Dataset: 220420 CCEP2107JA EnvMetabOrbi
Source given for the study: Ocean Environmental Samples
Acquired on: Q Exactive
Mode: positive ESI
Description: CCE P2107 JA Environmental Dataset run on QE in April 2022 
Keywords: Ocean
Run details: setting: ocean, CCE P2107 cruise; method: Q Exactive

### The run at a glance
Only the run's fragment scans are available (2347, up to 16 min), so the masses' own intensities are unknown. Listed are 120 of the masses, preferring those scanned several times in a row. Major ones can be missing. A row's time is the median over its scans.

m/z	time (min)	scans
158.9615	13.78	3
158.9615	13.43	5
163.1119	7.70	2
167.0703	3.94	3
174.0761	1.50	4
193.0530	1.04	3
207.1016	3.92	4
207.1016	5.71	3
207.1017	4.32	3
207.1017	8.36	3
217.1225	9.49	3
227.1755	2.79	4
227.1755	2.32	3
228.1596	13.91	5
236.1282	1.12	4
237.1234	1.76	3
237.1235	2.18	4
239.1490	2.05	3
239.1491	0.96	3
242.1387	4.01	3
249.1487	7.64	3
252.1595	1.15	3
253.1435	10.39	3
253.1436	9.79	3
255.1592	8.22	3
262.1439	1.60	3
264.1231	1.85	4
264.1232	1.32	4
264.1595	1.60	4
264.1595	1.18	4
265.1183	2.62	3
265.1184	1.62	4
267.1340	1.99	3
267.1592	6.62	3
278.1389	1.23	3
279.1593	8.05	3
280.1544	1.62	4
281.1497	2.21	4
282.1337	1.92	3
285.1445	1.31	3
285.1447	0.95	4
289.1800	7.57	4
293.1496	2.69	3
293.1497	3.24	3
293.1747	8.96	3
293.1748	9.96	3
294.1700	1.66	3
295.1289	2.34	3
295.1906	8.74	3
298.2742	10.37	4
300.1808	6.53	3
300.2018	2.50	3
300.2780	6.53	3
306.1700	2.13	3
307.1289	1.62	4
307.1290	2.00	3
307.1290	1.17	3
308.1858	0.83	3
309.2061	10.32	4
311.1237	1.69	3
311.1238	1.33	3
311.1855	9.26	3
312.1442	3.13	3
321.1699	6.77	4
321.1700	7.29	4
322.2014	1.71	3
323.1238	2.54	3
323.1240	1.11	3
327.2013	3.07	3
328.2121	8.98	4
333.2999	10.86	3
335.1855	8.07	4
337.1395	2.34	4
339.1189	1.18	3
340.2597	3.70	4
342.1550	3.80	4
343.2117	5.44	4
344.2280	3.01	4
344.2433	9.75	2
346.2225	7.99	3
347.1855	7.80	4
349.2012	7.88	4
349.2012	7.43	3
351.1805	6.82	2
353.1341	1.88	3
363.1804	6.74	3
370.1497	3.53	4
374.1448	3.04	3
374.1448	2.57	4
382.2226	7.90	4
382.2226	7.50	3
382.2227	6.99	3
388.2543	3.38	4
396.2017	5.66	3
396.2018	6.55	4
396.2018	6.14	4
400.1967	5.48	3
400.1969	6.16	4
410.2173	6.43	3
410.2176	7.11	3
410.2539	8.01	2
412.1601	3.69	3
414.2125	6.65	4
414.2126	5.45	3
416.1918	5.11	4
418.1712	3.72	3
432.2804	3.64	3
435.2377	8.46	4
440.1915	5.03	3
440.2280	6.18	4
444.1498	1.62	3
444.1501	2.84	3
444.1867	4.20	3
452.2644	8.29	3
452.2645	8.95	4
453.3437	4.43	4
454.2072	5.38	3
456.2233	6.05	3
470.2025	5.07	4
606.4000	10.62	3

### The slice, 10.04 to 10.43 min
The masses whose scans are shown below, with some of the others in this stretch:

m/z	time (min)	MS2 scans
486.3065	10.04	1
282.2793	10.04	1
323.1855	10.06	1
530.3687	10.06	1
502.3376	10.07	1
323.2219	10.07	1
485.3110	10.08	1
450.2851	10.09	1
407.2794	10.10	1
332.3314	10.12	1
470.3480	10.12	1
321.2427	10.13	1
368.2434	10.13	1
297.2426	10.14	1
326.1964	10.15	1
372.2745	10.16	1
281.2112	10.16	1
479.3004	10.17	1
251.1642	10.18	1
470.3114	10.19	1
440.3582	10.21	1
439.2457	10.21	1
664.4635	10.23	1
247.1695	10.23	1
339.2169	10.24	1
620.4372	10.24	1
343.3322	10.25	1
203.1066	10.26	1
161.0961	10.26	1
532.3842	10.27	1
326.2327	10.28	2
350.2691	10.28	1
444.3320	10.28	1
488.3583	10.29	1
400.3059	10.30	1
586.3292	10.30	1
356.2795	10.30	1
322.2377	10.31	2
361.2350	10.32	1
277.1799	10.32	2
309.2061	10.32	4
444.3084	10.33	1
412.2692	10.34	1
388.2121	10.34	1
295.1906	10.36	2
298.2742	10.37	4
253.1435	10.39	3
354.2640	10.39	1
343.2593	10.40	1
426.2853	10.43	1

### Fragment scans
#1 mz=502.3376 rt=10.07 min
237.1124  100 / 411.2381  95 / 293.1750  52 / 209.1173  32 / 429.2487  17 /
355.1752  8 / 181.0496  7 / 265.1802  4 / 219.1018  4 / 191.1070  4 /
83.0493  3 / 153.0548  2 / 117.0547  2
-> Tentative composition C26H48NO8+. Confidence 0.55.
Annotated peaks: 181.0496 C9H9O4+; 209.1173 C12H17O3+; 237.1124 C13H17O4+; 429.2487 C22H37O8+

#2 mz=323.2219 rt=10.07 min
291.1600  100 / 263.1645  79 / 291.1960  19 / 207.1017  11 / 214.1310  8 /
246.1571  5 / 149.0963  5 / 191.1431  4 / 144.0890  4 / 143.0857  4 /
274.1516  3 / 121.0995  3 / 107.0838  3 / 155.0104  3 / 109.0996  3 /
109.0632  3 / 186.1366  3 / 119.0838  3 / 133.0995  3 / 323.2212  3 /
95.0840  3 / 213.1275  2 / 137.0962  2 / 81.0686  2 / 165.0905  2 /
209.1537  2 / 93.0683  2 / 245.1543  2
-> Ion formula C19H31O4+; adduct and structure open. A better scan would help confirm this. Confidence 0.98.
Annotated peaks: 149.0963 C10H13O+; 191.1431 C13H19O+; 207.1017 C12H15O3+; 263.1645 C16H23O3+; 291.1960 C18H27O3+; 323.2212 C19H31O4+ precursor

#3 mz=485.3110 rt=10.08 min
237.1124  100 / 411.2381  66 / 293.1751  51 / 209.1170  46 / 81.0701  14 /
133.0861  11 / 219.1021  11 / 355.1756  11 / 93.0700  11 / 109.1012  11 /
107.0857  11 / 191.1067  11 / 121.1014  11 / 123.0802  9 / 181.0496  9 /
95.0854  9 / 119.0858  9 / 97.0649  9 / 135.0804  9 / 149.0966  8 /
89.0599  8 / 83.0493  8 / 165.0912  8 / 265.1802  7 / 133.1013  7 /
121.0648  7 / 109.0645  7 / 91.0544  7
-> C26H45O8+; most likely C26H44O8 as [M+H]+. No structure assigned. Confidence 0.84. Likely class: Carboxylic acids and derivatives.
Annotated peaks: 81.0701 C6H9+; 83.0493 C5H7O+; 89.0599 C4H9O2+; 91.0544 C7H7+; 93.0700 C7H9+; 95.0854 C7H11+; 97.0649 C6H9O+; 107.0857 C8H11+; 109.0645 C7H9O+; 109.1012 C8H13+; 119.0858 C9H11+; 121.0648 C8H9O+; 121.1014 C9H13+; 123.0802 C8H11O+; 133.0861 C6H13O3+; 133.1013 C10H13+; 135.0804 C9H11O+; 149.0966 C10H13O+; 165.0912 C10H13O2+; 181.0496 C9H9O4+; 191.1067 C12H15O2+; 209.1170 C12H17O3+; 219.1021 C13H15O3+; 237.1124 C13H17O4+; 265.1802 C16H25O3+; 293.1751 C17H25O4+; 355.1756 C18H27O7+; 411.2381 C22H35O7+
Chance of each structure for C26H44O8 [M+H]+: tetrabutyl cyclohexane-1,2,4,5-tetracarboxylate, CCCCOC(=O)C1CC(C(=O)OCCCC)C(C(=O)OCCCC)CC1C(=O)OCCCC, p=19%; CC(C)COC(=O)C1CC(C(=O)OCC(C)C)C(C(=O)OCC(C)C)CC1C(=O)OCC(C)C, p=16%; tetrabutyl cyclohexane-1,1,2,2-tetracarboxylate, CCCCOC(=O)C1(C(=O)OCCCC)CCCCC1(C(=O)OCCCC)C(=O)OCCCC, p=4%; CC(C)COC(=O)C1(C(=O)OCC(C)C)CCCCC1(C(=O)OCC(C)C)C(=O)OCC(C)C, p=3%; none of these, p=58%

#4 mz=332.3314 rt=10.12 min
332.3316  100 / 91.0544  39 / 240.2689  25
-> [M]+ of C23H42N: Benzyl-dimethyl-tetradecylammonium, CCCCCCCCCCCCCC[N+](C)(C)Cc1ccccc1, or an isomer much like it. Confidence 0.97. Likely class: Benzene and substituted derivatives.
Annotated peaks: 91.0544 C7H7+; 240.2689 C16H34N+; 332.3316 C23H42N+ precursor

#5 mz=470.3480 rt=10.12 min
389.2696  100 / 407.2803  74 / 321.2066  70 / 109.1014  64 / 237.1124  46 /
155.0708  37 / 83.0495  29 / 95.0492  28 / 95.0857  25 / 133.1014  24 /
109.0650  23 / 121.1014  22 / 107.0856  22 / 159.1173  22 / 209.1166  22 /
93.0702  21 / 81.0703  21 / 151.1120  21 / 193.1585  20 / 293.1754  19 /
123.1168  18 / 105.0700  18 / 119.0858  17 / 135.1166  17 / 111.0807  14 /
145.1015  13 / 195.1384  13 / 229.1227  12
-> Tentative composition C26H48NO6+. Confidence 0.75.
Annotated peaks: 81.0703 C6H9+; 83.0495 C5H7O+; 93.0702 C7H9+; 95.0492 C6H7O+; 95.0857 C7H11+; 105.0700 C8H9+; 107.0856 C8H11+; 109.0650 C7H9O+; 109.1014 C8H13+; 111.0807 C7H11O+; 119.0858 C9H11+; 121.1014 C9H13+; 123.1168 C9H15+; 133.1014 C10H13+; 135.1166 C10H15+; 145.1015 C11H13+; 151.1120 C10H15O+; 155.0708 C8H11O3+; 159.1173 C12H15+; 193.1585 C13H21O+; 195.1384 C12H19O2+; 209.1166 C12H17O3+; 229.1227 C15H17O2+; 237.1124 C13H17O4+; 389.2696 C24H37O4+; 407.2803 C24H39O5+

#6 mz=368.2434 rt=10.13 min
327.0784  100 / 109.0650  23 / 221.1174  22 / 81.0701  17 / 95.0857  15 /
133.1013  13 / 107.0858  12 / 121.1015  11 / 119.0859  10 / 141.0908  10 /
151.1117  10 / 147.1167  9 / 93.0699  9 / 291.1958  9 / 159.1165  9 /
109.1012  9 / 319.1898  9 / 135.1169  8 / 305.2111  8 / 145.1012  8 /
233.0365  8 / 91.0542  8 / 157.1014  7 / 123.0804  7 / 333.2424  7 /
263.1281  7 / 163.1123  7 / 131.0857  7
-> C20H34NO5+; most likely C20H30O5 as [M+NH4]+. No structure assigned. Confidence 0.92.
Annotated peaks: 81.0701 C6H9+; 91.0542 C7H7+; 93.0699 C7H9+; 95.0857 C7H11+; 107.0858 C8H11+; 109.0650 C7H9O+; 109.1012 C8H13+; 119.0859 C9H11+; 121.1015 C9H13+; 123.0804 C8H11O+; 131.0857 C10H11+; 133.1013 C10H13+; 135.1169 C10H15+; 141.0908 C8H13O2+; 145.1012 C11H13+; 147.1167 C11H15+; 151.1117 C10H15O+; 157.1014 C12H13+; 159.1165 C12H15+; 163.1123 C11H15O+; 221.1174 C13H17O3+; 291.1958 C18H27O3+; 305.2111 C19H29O3+; 319.1898 C19H27O4+

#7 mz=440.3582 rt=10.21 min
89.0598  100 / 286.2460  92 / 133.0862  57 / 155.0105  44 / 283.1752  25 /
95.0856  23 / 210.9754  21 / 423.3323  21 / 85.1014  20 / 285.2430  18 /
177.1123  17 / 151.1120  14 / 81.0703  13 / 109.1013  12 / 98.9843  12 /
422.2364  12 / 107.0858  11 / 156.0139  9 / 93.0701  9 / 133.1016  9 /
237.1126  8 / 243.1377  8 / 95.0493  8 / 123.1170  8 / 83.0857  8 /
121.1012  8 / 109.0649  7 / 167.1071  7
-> Tentative composition C22H50NO7+. Confidence 0.57.
Annotated peaks: 81.0703 C6H9+; 83.0857 C6H11+; 85.1014 C6H13+; 89.0598 C4H9O2+; 93.0701 C7H9+; 95.0493 C6H7O+; 95.0856 C7H11+; 107.0858 C8H11+; 109.0649 C7H9O+; 109.1013 C8H13+; 121.1012 C9H13+; 123.1170 C9H15+; 133.0862 C6H13O3+; 133.1016 C10H13+; 151.1120 C10H15O+; 167.1071 C10H15O2+; 177.1123 C8H17O4+; 283.1752 C12H27O7+; 423.3323 C22H47O7+
Chance of each structure for C22H46O7 [M+NH4]+: CCCCCCCCCCOCCOCCOCCOCCOCCOCCO, p=29%; none of these, p=71%

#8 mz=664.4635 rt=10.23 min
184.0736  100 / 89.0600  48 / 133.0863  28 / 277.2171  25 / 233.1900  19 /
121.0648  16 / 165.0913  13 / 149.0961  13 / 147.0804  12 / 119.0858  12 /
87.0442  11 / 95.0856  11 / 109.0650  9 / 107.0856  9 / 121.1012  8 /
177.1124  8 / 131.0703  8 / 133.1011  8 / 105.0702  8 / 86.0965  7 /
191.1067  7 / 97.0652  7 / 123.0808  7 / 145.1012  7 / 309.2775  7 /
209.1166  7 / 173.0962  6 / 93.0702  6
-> Low-mass fragments fit 165.0913 C10H13O2+, 149.0961 C10H13O+, 145.1012 C11H13+, 133.1011 C10H13+, 133.0863 C6H13O3+, 131.0703 C6H11O3+, 123.0808 C8H11O+, 121.1012 C9H13+, 121.0648 C8H9O+, 119.0858 C9H11+, 109.0650 C7H9O+, 107.0856 C8H11+, 105.0702 C8H9+, 97.0652 C6H9O+, 95.0856 C7H11+, 93.0702 C7H9+, 89.0600 C4H9O2+, 87.0442 C4H7O2+, 86.0965 C5H12N+. Possible markers: 133.0863 (polyethylene glycol unit), 89.0600 (polyethylene glycol unit).

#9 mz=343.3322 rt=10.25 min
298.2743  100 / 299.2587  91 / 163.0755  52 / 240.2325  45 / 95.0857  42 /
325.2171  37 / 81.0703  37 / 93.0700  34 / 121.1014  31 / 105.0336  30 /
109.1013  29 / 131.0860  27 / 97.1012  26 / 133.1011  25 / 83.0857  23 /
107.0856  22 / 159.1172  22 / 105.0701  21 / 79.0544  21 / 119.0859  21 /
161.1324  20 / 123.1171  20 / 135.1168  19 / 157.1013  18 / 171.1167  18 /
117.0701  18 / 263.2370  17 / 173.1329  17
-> Tentative composition C20H43N2O2+. This spectrum alone may not be enough to confirm it. Confidence 0.60.
Annotated peaks: 79.0544 C6H7+; 81.0703 C6H9+; 83.0857 C6H11+; 93.0700 C7H9+; 95.0857 C7H11+; 97.1012 C7H13+; 105.0701 C8H9+; 107.0856 C8H11+; 109.1013 C8H13+; 117.0701 C9H9+; 119.0859 C9H11+; 121.1014 C9H13+; 123.1171 C9H15+; 131.0860 C10H11+; 133.1011 C10H13+; 135.1168 C10H15+; 159.1172 C12H15+; 161.1324 C12H17+; 173.1329 C13H17+; 240.2325 C15H30NO+; 298.2743 C18H36NO2+

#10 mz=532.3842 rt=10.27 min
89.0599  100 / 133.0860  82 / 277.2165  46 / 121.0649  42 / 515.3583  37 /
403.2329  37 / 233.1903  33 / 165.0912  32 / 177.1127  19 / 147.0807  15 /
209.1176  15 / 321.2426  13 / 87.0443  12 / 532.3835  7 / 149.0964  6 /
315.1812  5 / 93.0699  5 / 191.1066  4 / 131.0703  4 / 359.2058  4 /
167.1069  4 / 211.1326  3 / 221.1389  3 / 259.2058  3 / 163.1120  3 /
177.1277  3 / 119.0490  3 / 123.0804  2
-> Likely CC(C)(C)CC(C)(C)c1ccc(OCCOCCOCCOCCOCCOCCOCCO)cc1 (C28H50O8, [M+NH4]+). Confidence 0.78. Likely class: Benzene and substituted derivatives.
Annotated peaks: 87.0443 C4H7O2+; 93.0699 C7H9+; 121.0649 C8H9O+; 147.0807 C10H11O+; 149.0964 C10H13O+; 165.0912 C10H13O2+; 191.1066 C12H15O2+; 209.1176 C12H17O3+; 233.1903 C16H25O+ from *CCOc1ccc(C(C)(C)CC(C)(C)C)cc1; 277.2165 C18H29O2+ from *CCOCCOc1ccc(C(C)(C)CC(C)(C)C)cc1; 315.1812 C16H27O6+; 403.2329 C20H35O8+ from *c1ccc(OCCOCCOCCOCCOCCOCCOCCO)cc1; 515.3583 C28H51O8+; 532.3835 C28H54NO8+ precursor
Chance of each structure for C28H50O8 [M+NH4]+: CC(C)(C)CC(C)(C)c1ccc(OCCOCCOCCOCCOCCOCCOCCO)cc1, p=78%; none of these, p=22%

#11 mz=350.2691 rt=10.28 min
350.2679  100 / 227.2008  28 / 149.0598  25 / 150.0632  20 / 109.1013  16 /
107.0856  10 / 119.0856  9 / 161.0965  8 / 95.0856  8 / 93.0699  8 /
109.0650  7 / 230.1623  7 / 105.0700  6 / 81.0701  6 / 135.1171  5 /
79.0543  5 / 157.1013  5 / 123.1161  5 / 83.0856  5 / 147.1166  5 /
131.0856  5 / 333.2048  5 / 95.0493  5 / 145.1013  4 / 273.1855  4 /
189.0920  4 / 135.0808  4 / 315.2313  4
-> C21H36NO3+; most likely C21H32O3 as [M+NH4]+. No structure assigned. Confidence 0.84.
Annotated peaks: 79.0543 C6H7+; 81.0701 C6H9+; 83.0856 C6H11+; 93.0699 C7H9+; 95.0493 C6H7O+; 95.0856 C7H11+; 105.0700 C8H9+; 107.0856 C8H11+; 109.0650 C7H9O+; 109.1013 C8H13+; 119.0856 C9H11+; 123.1161 C9H15+; 131.0856 C10H11+; 135.0808 C9H11O+; 135.1171 C10H15+; 145.1013 C11H13+; 147.1166 C11H15+; 149.0598 C9H9O2+; 157.1013 C12H13+; 161.0965 C11H13O+; 189.0920 C12H13O2+; 227.2008 C14H27O2+; 273.1855 C18H25O2+; 315.2313 C21H31O2+; 350.2679 C21H36NO3+ precursor

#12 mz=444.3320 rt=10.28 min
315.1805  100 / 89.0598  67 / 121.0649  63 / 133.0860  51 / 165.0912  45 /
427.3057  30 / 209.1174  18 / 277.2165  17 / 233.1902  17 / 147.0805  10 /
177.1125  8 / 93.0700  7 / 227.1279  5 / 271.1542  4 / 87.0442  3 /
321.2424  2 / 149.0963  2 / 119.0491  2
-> Likely CC(C)(C)CC(C)(C)c1ccc(OCCOCCOCCOCCOCCO)cc1 (C24H42O6, [M+NH4]+). Confidence 0.77. Likely class: Benzene and substituted derivatives.
Annotated peaks: 93.0700 C7H9+; 121.0649 C8H9O+; 147.0805 C10H11O+; 165.0912 C10H13O2+; 209.1174 C12H17O3+; 227.1279 C12H19O4+; 233.1902 C16H25O+ from *CCOc1ccc(C(C)(C)CC(C)(C)C)cc1; 315.1805 C16H27O6+ from *c1ccc(OCCOCCOCCOCCOCCO)cc1; 427.3057 C24H43O6+
Chance of each structure for C24H42O6 [M+NH4]+: CC(C)(C)CC(C)(C)c1ccc(OCCOCCOCCOCCOCCO)cc1, p=77%; none of these, p=23%

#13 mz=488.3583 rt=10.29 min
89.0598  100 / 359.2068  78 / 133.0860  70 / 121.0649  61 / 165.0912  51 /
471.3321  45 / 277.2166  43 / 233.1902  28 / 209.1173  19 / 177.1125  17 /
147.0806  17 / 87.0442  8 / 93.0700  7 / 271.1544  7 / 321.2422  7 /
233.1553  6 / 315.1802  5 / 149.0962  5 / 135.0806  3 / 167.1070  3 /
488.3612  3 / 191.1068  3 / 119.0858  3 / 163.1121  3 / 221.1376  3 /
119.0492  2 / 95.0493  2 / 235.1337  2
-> Likely CC(C)(C)CC(C)(C)c1ccc(OCCOCCOCCOCCOCCOCCO)cc1 (C26H46O7, [M+NH4]+). Confidence 0.78. Likely class: Benzene and substituted derivatives.
Annotated peaks: 87.0442 C4H7O2+; 93.0700 C7H9+; 121.0649 C8H9O+; 147.0806 C10H11O+; 149.0962 C10H13O+; 165.0912 C10H13O2+; 209.1173 C12H17O3+; 233.1902 C16H25O+ from *CCOc1ccc(C(C)(C)CC(C)(C)C)cc1; 271.1544 C14H23O5+; 315.1802 C16H27O6+; 359.2068 C18H31O7+ from *c1ccc(OCCOCCOCCOCCOCCOCCO)cc1; 471.3321 C26H47O7+; 488.3612 C26H50NO7+ precursor
Chance of each structure for C26H46O7 [M+NH4]+: CC(C)(C)CC(C)(C)c1ccc(OCCOCCOCCOCCOCCOCCO)cc1, p=78%; none of these, p=22%

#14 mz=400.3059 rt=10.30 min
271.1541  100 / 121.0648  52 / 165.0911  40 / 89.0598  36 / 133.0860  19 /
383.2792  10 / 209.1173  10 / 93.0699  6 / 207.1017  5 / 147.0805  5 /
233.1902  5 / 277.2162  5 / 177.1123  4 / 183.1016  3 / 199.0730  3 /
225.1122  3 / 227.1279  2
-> Likely Triton X-45(n=4), CC(C)(C)CC(C)(C)c1ccc(OCCOCCOCCOCCO)cc1 (C22H38O5, [M+NH4]+). Confidence 0.79. Likely class: Benzene and substituted derivatives.
Annotated peaks: 93.0699 C7H9+; 121.0648 C8H9O+; 147.0805 C10H11O+; 165.0911 C10H13O2+; 207.1017 C12H15O3+; 209.1173 C12H17O3+; 271.1541 C14H23O5+ from *c1ccc(OCCOCCOCCOCCO)cc1; 383.2792 C22H39O5+
Chance of each structure for C22H38O5 [M+NH4]+: Triton X-45(n=4), CC(C)(C)CC(C)(C)c1ccc(OCCOCCOCCOCCO)cc1, p=79%; none of these, p=21%

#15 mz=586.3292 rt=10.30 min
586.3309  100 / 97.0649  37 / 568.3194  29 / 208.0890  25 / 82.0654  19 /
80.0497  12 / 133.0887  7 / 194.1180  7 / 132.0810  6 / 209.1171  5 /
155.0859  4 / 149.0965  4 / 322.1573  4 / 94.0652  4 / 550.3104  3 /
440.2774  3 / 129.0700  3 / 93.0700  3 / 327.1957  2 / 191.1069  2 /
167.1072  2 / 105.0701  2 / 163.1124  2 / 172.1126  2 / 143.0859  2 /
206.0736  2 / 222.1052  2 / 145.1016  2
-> Tentative formulas, best first: C34H49ClNO5+, score 0.14; C25H53N3O8PS+, score 0.08. Neutral losses: H2O to 568.3194. Low-mass fragments fit 172.1126 C12H14N+, 167.1072 C10H15O2+, 163.1124 C11H15O+, 155.0859 C12H11+, 149.0965 C10H13O+, 145.1016 C11H13+, 143.0859 C11H11+, 132.0810 C9H10N+, 129.0700 C10H9+, 105.0701 C8H9+, 97.0649 C6H9O+, 94.0652 C6H8N+, 93.0700 C7H9+, 82.0654 C5H8N+, 80.0497 C5H6N+.

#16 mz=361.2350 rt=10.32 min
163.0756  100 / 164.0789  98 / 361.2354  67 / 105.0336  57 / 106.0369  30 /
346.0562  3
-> Tentative composition C20H34NaO4+. Confidence 0.73.
Annotated peaks: 105.0336 C7H5O+; 163.0756 C10H11O2+; 361.2354 C20H34NaO4+ precursor

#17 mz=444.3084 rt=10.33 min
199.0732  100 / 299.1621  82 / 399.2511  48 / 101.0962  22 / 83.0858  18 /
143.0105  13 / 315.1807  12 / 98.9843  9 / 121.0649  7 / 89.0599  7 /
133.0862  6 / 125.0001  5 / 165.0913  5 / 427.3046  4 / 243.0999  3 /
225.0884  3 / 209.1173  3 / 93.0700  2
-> C20H47NO7P+; most likely C20H43O7P as [M+NH4]+. No structure assigned. Confidence 0.83.
Annotated peaks: 83.0858 C6H11+; 89.0599 C4H9O2+; 98.9843 H4O4P+; 101.0962 C6H13O+; 121.0649 C8H9O+; 125.0001 C2H6O4P+; 133.0862 C6H13O3+; 143.0105 C2H8O5P+; 165.0913 C10H13O2+; 199.0732 C6H16O5P+; 299.1621 C12H28O6P+; 399.2511 C18H40O7P+
Chance of each structure for C20H43O7P [M+NH4]+: CCCCCCOCCOP(=O)(OCCOCCCC)OCCOCCCC (in silico), p=10%; none of these, p=90%

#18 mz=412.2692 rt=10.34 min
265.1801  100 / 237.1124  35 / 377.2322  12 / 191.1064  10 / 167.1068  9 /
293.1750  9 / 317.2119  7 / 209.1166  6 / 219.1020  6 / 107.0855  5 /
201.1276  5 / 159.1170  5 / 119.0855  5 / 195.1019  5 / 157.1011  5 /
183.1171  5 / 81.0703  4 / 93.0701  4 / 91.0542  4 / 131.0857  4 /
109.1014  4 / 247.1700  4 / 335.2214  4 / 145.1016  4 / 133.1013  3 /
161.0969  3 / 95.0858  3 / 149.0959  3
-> C22H38NO6+; most likely C22H34O6 as [M+NH4]+. No structure assigned. Confidence 0.90.
Annotated peaks: 81.0703 C6H9+; 91.0542 C7H7+; 93.0701 C7H9+; 107.0855 C8H11+; 109.1014 C8H13+; 119.0855 C9H11+; 131.0857 C10H11+; 157.1011 C12H13+; 159.1170 C12H15+; 167.1068 C10H15O2+; 183.1171 C14H15+; 191.1064 C12H15O2+; 195.1019 C11H15O3+; 201.1276 C14H17O+; 209.1166 C12H17O3+; 219.1020 C13H15O3+; 237.1124 C13H17O4+; 265.1801 C16H25O3+; 293.1750 C17H25O4+; 317.2119 C20H29O3+; 377.2322 C22H33O5+

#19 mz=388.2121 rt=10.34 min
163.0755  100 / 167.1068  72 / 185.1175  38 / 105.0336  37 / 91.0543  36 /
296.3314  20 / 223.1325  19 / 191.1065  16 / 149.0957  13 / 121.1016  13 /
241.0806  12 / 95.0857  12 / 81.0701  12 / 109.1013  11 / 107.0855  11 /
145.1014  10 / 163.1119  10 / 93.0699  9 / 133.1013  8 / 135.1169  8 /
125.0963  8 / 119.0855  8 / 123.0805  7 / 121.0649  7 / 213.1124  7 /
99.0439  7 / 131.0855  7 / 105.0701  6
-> C22H30NO5+; most likely C22H26O5 as [M+NH4]+. No structure assigned. Confidence 0.73.
Annotated peaks: 81.0701 C6H9+; 91.0543 C7H7+; 93.0699 C7H9+; 95.0857 C7H11+; 99.0439 C5H7O2+; 105.0336 C7H5O+; 105.0701 C8H9+; 107.0855 C8H11+; 109.1013 C8H13+; 119.0855 C9H11+; 121.0649 C8H9O+; 121.1016 C9H13+; 123.0805 C8H11O+; 125.0963 C8H13O+; 131.0855 C10H11+; 133.1013 C10H13+; 135.1169 C10H15+; 145.1014 C11H13+; 149.0957 C10H13O+; 163.0755 C10H11O2+; 163.1119 C11H15O+; 167.1068 C10H15O2+; 185.1175 C10H17O3+; 191.1065 C12H15O2+; 213.1124 C11H17O4+; 223.1325 C13H19O3+

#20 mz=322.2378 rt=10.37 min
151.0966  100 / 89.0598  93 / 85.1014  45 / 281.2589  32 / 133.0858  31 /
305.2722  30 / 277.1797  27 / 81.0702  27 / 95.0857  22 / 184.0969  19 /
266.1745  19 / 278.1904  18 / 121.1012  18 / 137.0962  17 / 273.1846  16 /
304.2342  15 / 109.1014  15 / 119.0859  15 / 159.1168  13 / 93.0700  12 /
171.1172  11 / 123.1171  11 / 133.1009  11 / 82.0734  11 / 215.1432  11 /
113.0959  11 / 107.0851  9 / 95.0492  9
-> Tentative composition C19H32NO3+. Confidence 0.85.
Annotated peaks: 81.0702 C6H9+; 85.1014 C6H13+; 93.0700 C7H9+; 95.0492 C6H7O+; 95.0857 C7H11+; 107.0851 C8H11+; 109.1014 C8H13+; 113.0959 C7H13O+; 119.0859 C9H11+; 121.1012 C9H13+; 123.1171 C9H15+; 133.1009 C10H13+; 137.0962 C9H13O+; 159.1168 C12H15+; 171.1172 C13H15+; 184.0969 C9H14NO3+; 266.1745 C15H24NO3+; 273.1846 C18H25O2+; 277.1797 C17H25O3+

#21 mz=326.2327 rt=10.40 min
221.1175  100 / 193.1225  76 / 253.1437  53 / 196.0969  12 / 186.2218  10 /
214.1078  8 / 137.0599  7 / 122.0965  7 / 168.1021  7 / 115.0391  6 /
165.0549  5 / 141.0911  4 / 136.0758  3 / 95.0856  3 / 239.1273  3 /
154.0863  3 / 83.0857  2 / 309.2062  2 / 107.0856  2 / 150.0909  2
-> C18H32NO4+; most likely C18H28O4 as [M+NH4]+. No structure assigned. Confidence 0.82.
Annotated peaks: 115.0391 C5H7O3+; 137.0599 C8H9O2+; 165.0549 C9H9O3+; 168.1021 C9H14NO2+; 186.2218 C12H28N+; 193.1225 C12H17O2+; 196.0969 C10H14NO3+; 214.1078 C10H16NO4+; 253.1437 C14H21O4+

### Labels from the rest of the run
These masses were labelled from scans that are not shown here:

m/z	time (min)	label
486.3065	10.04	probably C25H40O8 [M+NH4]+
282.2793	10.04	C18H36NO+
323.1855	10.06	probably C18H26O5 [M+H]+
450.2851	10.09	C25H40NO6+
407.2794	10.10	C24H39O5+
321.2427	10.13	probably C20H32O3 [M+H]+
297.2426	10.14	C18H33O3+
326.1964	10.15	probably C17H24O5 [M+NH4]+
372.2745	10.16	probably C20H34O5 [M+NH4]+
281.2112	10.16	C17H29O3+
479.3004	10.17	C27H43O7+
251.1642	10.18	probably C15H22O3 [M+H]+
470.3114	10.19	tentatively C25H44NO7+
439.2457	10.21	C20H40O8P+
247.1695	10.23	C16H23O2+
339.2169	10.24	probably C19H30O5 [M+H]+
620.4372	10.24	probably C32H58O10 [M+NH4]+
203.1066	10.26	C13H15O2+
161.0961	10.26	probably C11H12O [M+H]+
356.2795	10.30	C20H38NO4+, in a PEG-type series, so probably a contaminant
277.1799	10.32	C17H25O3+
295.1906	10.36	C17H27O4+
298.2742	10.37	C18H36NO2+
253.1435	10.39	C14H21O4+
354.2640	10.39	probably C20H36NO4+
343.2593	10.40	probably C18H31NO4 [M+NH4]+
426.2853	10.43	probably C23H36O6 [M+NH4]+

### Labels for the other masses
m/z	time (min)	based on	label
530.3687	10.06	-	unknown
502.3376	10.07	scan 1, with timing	probably [M+NH4]+ of the molecule that gives 485.3110 (C26H44O8)
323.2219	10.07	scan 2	probably C19H31O4+
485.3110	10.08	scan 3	probably C26H44O8 [M+H]+
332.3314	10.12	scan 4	Benzyl-dimethyl-tetradecylammonium or an isomer, C23H42N [M]+, usually a lab contaminant
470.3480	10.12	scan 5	tentatively C26H48NO6+
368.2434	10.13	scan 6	probably C20H30O5 [M+NH4]+
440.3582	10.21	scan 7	tentatively C22H50NO7+
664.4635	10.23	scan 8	unknown
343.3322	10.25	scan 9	tentatively C20H43N2O2+
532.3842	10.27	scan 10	likely CC(C)(C)CC(C)(C)c1ccc(OCCOCCOCCOCCOCCOCCOCCO)cc1, C28H50O8 [M+NH4]+, usually a lab contaminant
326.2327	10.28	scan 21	probably C18H28O4 [M+NH4]+
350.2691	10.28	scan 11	probably C21H32O3 [M+NH4]+
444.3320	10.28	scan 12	likely CC(C)(C)CC(C)(C)c1ccc(OCCOCCOCCOCCOCCO)cc1, C24H42O6 [M+NH4]+, usually a lab contaminant
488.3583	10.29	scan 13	likely CC(C)(C)CC(C)(C)c1ccc(OCCOCCOCCOCCOCCOCCO)cc1, C26H46O7 [M+NH4]+, usually a lab contaminant
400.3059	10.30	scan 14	likely Triton X-45(n=4), C22H38O5 [M+NH4]+, usually a lab contaminant
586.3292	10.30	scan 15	unknown
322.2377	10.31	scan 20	tentatively C19H32NO3+
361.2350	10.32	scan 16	tentatively C20H34NaO4+
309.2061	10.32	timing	probably [M+H]+ of the molecule that gives 326.2327 (C18H28O4)
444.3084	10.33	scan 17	probably C20H43O7P [M+NH4]+
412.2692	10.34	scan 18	probably C22H34O6 [M+NH4]+
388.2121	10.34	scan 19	probably C22H26O5 [M+NH4]+

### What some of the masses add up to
- At 10.08 min, 2 masses probably come from one molecule, C26H44O8: 485.3110 [M+H]+ and 502.3376 [M+NH4]+.
- At 10.28 min, 2 masses probably come from one molecule, C18H28O4: 326.2327 [M+NH4]+ and 309.2061 [M+H]+.